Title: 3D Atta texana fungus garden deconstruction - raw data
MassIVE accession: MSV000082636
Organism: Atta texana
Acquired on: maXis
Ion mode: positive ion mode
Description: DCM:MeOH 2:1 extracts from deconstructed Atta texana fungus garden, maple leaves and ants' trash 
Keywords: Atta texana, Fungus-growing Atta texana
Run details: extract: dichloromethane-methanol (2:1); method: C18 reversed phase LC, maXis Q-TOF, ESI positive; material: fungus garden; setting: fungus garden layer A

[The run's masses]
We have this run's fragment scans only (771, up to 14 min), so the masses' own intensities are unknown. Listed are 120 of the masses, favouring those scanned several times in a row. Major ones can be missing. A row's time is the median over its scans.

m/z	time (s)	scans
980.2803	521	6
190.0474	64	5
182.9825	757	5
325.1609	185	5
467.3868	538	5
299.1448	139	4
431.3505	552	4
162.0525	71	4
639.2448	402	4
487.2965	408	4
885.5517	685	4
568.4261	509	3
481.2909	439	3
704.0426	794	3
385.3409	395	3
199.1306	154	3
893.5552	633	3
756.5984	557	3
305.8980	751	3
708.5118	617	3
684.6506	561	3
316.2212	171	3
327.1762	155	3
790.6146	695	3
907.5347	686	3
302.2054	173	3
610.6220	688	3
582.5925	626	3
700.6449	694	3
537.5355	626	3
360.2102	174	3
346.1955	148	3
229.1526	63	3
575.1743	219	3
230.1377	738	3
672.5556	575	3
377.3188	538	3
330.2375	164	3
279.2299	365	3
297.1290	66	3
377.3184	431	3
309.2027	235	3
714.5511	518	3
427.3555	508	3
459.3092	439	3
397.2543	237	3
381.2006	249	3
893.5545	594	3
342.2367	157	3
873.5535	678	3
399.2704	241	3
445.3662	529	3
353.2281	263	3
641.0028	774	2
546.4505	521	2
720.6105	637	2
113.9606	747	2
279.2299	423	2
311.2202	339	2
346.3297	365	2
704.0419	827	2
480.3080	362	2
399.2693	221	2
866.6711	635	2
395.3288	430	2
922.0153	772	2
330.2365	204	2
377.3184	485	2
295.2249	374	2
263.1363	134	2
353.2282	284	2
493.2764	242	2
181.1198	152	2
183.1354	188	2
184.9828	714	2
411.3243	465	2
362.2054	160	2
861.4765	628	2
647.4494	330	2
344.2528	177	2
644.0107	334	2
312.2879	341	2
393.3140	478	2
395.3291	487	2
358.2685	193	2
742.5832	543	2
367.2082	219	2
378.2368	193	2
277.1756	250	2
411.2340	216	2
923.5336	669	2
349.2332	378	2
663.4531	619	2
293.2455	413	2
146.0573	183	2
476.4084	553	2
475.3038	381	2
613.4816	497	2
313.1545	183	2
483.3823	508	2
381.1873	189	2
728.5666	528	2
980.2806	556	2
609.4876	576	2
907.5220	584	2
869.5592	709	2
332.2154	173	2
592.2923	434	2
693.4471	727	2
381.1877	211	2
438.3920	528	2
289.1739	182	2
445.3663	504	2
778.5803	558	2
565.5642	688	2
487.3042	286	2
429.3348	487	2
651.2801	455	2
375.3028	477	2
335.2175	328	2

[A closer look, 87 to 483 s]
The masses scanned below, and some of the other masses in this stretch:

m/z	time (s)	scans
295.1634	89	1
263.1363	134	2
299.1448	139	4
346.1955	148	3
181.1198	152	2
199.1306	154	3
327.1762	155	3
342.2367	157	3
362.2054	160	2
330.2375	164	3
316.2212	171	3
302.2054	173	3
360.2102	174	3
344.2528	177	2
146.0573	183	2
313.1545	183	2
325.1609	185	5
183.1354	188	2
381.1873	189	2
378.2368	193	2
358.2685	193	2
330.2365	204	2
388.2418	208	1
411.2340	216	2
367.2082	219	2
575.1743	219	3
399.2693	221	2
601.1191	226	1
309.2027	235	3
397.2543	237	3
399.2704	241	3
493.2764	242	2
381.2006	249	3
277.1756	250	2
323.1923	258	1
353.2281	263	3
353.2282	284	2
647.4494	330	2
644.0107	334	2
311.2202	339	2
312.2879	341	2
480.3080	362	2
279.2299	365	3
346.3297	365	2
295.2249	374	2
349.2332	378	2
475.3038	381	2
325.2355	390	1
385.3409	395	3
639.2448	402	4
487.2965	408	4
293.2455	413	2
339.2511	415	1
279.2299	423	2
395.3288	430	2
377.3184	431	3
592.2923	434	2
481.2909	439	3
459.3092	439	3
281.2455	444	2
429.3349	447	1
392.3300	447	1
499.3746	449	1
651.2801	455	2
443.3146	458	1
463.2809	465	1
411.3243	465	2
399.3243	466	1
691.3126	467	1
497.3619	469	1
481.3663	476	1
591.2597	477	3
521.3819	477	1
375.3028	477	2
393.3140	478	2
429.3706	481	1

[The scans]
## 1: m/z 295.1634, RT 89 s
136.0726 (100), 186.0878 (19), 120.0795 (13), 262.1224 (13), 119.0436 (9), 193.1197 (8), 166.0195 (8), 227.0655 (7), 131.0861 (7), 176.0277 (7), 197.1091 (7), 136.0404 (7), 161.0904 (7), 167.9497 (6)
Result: Likely formula C15H22N2O4 ([M+H]+, ion C15H23N2O4+). A better scan would help confirm this.
Fragment ions:
- 131.0861 C10H11+

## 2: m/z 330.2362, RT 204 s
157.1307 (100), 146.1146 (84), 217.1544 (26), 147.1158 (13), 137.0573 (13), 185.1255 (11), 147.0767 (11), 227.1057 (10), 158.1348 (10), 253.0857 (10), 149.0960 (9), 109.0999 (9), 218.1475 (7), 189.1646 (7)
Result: Best ion formula, uncertain: C16H32N3O4+. A better scan would help confirm this.

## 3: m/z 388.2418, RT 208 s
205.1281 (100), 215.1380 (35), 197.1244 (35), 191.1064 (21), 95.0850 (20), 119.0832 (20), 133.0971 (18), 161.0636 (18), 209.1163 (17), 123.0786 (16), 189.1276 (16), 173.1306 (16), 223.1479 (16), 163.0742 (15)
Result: Low-mass fragments fit 133.0971 C5H13N2O2+, 95.0850 C7H11+. Formula: undetermined. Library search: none.

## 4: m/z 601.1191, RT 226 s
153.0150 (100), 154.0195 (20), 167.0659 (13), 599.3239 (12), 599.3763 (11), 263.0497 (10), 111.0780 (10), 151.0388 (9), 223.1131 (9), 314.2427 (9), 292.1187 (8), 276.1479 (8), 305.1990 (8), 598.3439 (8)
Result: Best ion formula, uncertain: C28H25O15+. Some main peaks are unassigned, so the spectrum may be mixed.

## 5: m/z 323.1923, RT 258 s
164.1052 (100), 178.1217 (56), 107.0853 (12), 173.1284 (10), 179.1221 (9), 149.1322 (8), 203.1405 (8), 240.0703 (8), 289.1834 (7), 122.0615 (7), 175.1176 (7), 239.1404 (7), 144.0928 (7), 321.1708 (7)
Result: Low-mass fragments fit 173.1284 C8H17N2O2+, 149.1322 C11H17+, 107.0853 C8H11+. Formula: undetermined. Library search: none.

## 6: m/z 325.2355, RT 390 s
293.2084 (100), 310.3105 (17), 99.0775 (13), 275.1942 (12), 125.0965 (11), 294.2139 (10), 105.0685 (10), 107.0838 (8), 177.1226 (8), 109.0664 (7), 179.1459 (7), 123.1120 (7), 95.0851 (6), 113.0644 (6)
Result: Best ion formula, uncertain: C19H33O4+. A better scan would help confirm this.

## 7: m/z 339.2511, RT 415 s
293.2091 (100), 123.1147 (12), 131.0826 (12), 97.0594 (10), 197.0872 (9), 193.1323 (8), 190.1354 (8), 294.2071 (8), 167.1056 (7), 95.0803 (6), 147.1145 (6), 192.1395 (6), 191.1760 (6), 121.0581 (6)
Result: The ion is C20H35O4+. A better scan would help confirm this.

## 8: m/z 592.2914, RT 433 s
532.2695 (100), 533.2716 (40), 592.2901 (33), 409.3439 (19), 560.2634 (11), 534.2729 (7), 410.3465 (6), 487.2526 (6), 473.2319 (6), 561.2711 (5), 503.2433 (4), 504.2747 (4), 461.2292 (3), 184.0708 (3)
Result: Likely formula C35H37N5O4 ([M+H]+, ion C35H38N5O4+).
Fragment ions:
- 592.2901 precursor
- 560.2634 C34H34N5O3+ loss of CH4O
- 532.2695 C33H34N5O2+ loss of C2H4O2
- 504.2747 C32H34N5O+ loss of C3H4O3
- 503.2433 C32H31N4O2+ loss of C3H7NO2
- 473.2319 C31H29N4O+

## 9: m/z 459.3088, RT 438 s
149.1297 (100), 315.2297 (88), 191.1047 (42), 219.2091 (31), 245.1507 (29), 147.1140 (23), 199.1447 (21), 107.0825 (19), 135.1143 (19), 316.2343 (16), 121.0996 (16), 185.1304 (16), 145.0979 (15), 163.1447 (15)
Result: Best ion formula, uncertain: C28H43O5+. A better scan would help confirm this. Some main peaks are unassigned, so the spectrum may be mixed.

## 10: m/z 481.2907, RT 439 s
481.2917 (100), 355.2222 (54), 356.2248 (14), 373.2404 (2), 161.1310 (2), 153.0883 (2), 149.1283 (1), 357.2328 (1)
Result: Likely formula C28H42O5 ([M+Na]+, ion C28H42NaO5+). A better scan would help confirm this.
Fragment ions:
- 481.2917 precursor
- 355.2222 C21H32NaO3+
Ranked candidates for C28H42O5 [M+Na]+:
- Chaxine B, CC(C)C(C)C=CC(C)C1CCC2C(=CC(=O)OC3(C)CCC(O)CC3=O)C(=O)CCC21C, p=0.30
- CC(C)C(C)C=CC(C)C1CCC2C(=CC(=O)OC3CCC(C)(O)C(=O)C3)C(=O)CCC21C, p=0.03
- none of these, p=0.67

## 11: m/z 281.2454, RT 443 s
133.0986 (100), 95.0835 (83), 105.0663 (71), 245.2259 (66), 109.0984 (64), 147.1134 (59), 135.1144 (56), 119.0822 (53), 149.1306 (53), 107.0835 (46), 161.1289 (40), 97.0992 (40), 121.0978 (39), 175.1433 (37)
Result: The ion is C18H33O2+. A better scan would help confirm this. Some main peaks are unassigned, so the spectrum may be mixed.

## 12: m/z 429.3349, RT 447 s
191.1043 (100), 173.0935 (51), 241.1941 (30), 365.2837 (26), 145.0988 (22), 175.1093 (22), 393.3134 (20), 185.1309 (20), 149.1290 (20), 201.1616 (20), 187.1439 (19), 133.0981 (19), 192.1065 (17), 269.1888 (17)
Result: The ion is C28H45O3+. A better scan would help confirm this. Some main peaks are unassigned, so the spectrum may be mixed.

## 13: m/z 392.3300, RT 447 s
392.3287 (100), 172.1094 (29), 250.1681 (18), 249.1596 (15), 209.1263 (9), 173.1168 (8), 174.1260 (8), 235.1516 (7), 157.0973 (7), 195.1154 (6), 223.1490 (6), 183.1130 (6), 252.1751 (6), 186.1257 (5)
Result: Best ion formula, uncertain: C28H42N+. A better scan would help confirm this.

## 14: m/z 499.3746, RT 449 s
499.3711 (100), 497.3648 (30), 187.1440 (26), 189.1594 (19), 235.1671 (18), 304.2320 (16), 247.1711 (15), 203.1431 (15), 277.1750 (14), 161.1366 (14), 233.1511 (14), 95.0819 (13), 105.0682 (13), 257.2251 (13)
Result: Formula: undetermined. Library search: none.

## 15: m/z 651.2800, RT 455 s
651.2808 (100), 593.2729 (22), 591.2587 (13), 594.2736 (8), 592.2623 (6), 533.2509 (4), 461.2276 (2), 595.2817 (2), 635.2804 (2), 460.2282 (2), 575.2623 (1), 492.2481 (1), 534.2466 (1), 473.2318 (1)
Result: Best ion formula, uncertain: C37H39N4O7+. A better scan would help confirm this.
Fragment ions:
- 651.2808 precursor
- 595.2817 C36H39N2O6+ loss of CN2O
- 593.2729 C35H37N4O5+ loss of C2H2O2
- 591.2587 C35H35N4O5+ loss of C2H4O2
- 534.2466 C31H36NO7+
- 492.2481 C28H34N3O5+
- 460.2282 C32H30NO2+

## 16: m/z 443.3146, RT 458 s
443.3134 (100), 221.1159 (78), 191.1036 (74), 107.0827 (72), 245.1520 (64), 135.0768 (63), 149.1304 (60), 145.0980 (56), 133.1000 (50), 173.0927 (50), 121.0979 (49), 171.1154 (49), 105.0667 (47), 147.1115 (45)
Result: The ion is C28H43O4+. A better scan would help confirm this. Some main peaks are unassigned, so the spectrum may be mixed.

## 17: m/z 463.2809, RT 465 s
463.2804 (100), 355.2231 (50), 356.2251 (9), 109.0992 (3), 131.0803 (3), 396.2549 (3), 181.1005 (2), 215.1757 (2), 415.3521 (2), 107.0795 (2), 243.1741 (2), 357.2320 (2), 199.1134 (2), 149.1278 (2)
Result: Best ion formula, uncertain: C28H40NaO4+.
Fragment ions:
- 463.2804 precursor
- 355.2231 C21H32NaO3+
- 181.1005 C14H13+
Ranked candidates for C28H40O4 [M+Na]+:
- Jiangxienone, CC(C)C(C)C=CC(C)C1CCC2C(=CC(=O)OC3(C)CCC=CC3=O)C(=O)CCC21C, p=0.43
- none of these, p=0.57

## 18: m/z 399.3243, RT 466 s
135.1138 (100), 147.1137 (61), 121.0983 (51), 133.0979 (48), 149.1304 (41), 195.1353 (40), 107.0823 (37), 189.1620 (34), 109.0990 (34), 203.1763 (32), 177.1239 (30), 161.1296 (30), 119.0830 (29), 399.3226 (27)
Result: Best ion formula, uncertain: C27H43O2+. A better scan would help confirm this. Some main peaks are unassigned, so the spectrum may be mixed.

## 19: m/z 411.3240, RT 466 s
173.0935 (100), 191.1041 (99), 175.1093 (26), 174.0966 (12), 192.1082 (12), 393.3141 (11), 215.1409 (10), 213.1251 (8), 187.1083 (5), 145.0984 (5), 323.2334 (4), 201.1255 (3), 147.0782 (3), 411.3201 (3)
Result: The ion is C28H43O2+. A better scan would help confirm this. Some main peaks are unassigned, so the spectrum may be mixed.

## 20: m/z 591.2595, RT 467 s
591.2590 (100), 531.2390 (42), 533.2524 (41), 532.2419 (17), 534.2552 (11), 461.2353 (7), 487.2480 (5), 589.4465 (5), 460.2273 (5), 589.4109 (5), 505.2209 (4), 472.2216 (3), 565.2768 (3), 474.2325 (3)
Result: Likely formula C35H34N4O5 ([M+H]+, ion C35H35N4O5+). A better scan would help confirm this.
Fragment ions:
- 591.2590 precursor
- 533.2524 C33H33N4O3+ loss of C2H2O2
- 531.2390 C33H31N4O3+ loss of C2H4O2
- 505.2209 C31H29N4O3+ loss of C4H6O2
- 472.2216 C28H30N3O4+
- 460.2273 C32H30NO2+

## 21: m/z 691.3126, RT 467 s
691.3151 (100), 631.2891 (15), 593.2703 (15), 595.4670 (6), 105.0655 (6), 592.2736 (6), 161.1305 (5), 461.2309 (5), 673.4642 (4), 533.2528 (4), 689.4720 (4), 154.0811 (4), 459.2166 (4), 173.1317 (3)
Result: Low-mass fragments fit 173.1317 C13H17+, 105.0655 C3H9N2O2+. Formula: undetermined. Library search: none.

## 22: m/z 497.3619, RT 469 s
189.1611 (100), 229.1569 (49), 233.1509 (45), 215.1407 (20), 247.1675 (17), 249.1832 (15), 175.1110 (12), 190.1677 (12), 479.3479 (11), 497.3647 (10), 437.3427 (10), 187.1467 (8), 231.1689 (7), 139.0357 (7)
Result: The ion is C32H49O4+. A better scan would help confirm this. Some main peaks are unassigned, so the spectrum may be mixed.

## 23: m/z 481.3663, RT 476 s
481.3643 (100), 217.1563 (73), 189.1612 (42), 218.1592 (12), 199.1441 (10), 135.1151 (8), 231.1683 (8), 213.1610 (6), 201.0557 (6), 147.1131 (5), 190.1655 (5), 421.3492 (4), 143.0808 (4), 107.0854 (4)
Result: The ion is C32H49O3+. A better scan would help confirm this. Some main peaks are unassigned, so the spectrum may be mixed.

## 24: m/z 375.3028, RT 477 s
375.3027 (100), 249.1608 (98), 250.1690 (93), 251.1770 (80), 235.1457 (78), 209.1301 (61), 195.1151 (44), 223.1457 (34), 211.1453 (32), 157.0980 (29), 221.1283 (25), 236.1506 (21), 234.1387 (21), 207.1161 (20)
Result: Best ion formula, uncertain: C28H39+. A better scan would help confirm this. Some main peaks are unassigned, so the spectrum may be mixed.

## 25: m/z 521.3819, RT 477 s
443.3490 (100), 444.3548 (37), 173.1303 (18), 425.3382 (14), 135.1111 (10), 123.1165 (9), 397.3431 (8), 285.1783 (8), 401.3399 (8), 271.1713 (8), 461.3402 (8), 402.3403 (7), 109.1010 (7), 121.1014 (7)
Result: The ion is C31H53O6+. A better scan would help confirm this.

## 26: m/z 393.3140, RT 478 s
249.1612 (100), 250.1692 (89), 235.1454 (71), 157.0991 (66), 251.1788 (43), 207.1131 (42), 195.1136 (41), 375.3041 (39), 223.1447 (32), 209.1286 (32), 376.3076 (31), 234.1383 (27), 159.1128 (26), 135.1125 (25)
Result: Best ion formula, uncertain: C28H41O+. Another ion of the same compound would help confirm this. Some main peaks are unassigned, so the spectrum may be mixed.

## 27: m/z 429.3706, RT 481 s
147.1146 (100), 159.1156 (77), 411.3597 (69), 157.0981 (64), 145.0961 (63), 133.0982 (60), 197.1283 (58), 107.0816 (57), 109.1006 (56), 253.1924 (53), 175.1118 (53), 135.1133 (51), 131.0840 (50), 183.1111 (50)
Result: Best ion formula, uncertain: C29H49O2+. A better scan would help confirm this. Some main peaks are unassigned, so the spectrum may be mixed.

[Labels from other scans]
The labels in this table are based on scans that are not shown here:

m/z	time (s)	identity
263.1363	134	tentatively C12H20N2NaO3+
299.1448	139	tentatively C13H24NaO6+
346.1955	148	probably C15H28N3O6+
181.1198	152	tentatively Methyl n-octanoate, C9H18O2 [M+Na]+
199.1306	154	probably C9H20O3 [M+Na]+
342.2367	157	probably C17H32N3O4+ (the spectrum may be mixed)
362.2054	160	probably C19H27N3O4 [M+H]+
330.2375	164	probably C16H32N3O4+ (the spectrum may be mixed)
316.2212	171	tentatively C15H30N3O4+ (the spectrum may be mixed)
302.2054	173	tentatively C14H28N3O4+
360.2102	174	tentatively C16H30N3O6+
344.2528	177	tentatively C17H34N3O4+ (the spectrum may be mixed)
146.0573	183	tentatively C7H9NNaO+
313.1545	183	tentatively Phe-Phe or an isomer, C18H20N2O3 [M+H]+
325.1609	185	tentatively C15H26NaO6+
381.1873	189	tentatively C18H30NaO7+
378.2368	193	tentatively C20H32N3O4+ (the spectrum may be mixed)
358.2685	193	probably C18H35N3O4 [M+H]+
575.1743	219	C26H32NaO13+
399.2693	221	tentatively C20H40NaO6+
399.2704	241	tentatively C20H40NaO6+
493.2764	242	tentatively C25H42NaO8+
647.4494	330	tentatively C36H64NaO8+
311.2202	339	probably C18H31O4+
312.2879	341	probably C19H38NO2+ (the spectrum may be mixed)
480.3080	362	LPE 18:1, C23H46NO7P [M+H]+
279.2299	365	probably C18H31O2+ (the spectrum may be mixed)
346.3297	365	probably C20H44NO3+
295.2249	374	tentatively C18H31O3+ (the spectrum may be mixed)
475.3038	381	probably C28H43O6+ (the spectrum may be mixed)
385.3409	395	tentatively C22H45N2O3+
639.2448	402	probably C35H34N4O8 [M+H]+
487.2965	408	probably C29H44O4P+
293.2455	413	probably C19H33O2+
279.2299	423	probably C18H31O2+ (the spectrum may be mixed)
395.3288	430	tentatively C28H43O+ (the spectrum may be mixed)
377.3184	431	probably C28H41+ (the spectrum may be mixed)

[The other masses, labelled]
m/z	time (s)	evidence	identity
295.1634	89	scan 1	probably C15H22N2O4 [M+H]+
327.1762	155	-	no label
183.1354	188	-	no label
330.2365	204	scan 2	tentatively C16H32N3O4+
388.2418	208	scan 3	no label
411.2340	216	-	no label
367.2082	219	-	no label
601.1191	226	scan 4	tentatively C28H25O15+ (the spectrum may be mixed)
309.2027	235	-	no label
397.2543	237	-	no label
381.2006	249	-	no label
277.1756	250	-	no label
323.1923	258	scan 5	no label
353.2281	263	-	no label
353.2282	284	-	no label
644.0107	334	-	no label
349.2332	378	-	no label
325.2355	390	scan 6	tentatively C19H33O4+
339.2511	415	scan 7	probably C20H35O4+
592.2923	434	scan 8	probably C35H37N5O4 [M+H]+
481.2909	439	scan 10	probably C28H42O5 [M+Na]+
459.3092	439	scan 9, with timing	probably [M+H]+ of the molecule that gives 481.2909 (C28H42O5)
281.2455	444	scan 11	probably C18H33O2+ (the spectrum may be mixed)
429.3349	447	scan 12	probably C28H45O3+ (the spectrum may be mixed)
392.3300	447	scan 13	tentatively C28H42N+
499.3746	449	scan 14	no label
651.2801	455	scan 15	tentatively C37H39N4O7+
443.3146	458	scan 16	probably C28H43O4+ (the spectrum may be mixed)
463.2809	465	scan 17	tentatively C28H40NaO4+
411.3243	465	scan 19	probably C28H43O2+ (the spectrum may be mixed)
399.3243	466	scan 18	tentatively C27H43O2+ (the spectrum may be mixed)
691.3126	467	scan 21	no label
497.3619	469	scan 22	probably C32H49O4+ (the spectrum may be mixed)
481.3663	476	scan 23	probably C32H49O3+ (the spectrum may be mixed)
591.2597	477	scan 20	probably C35H34N4O5 [M+H]+
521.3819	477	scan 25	probably C31H53O6+
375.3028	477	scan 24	tentatively C28H39+ (the spectrum may be mixed)
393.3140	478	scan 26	tentatively C28H41O+ (the spectrum may be mixed)
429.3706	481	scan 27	tentatively C29H49O2+ (the spectrum may be mixed)

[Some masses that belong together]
- At 439 s, 2 masses probably come from one molecule, C28H42O5: 481.2909 [M+Na]+ and 459.3092 [M+H]+.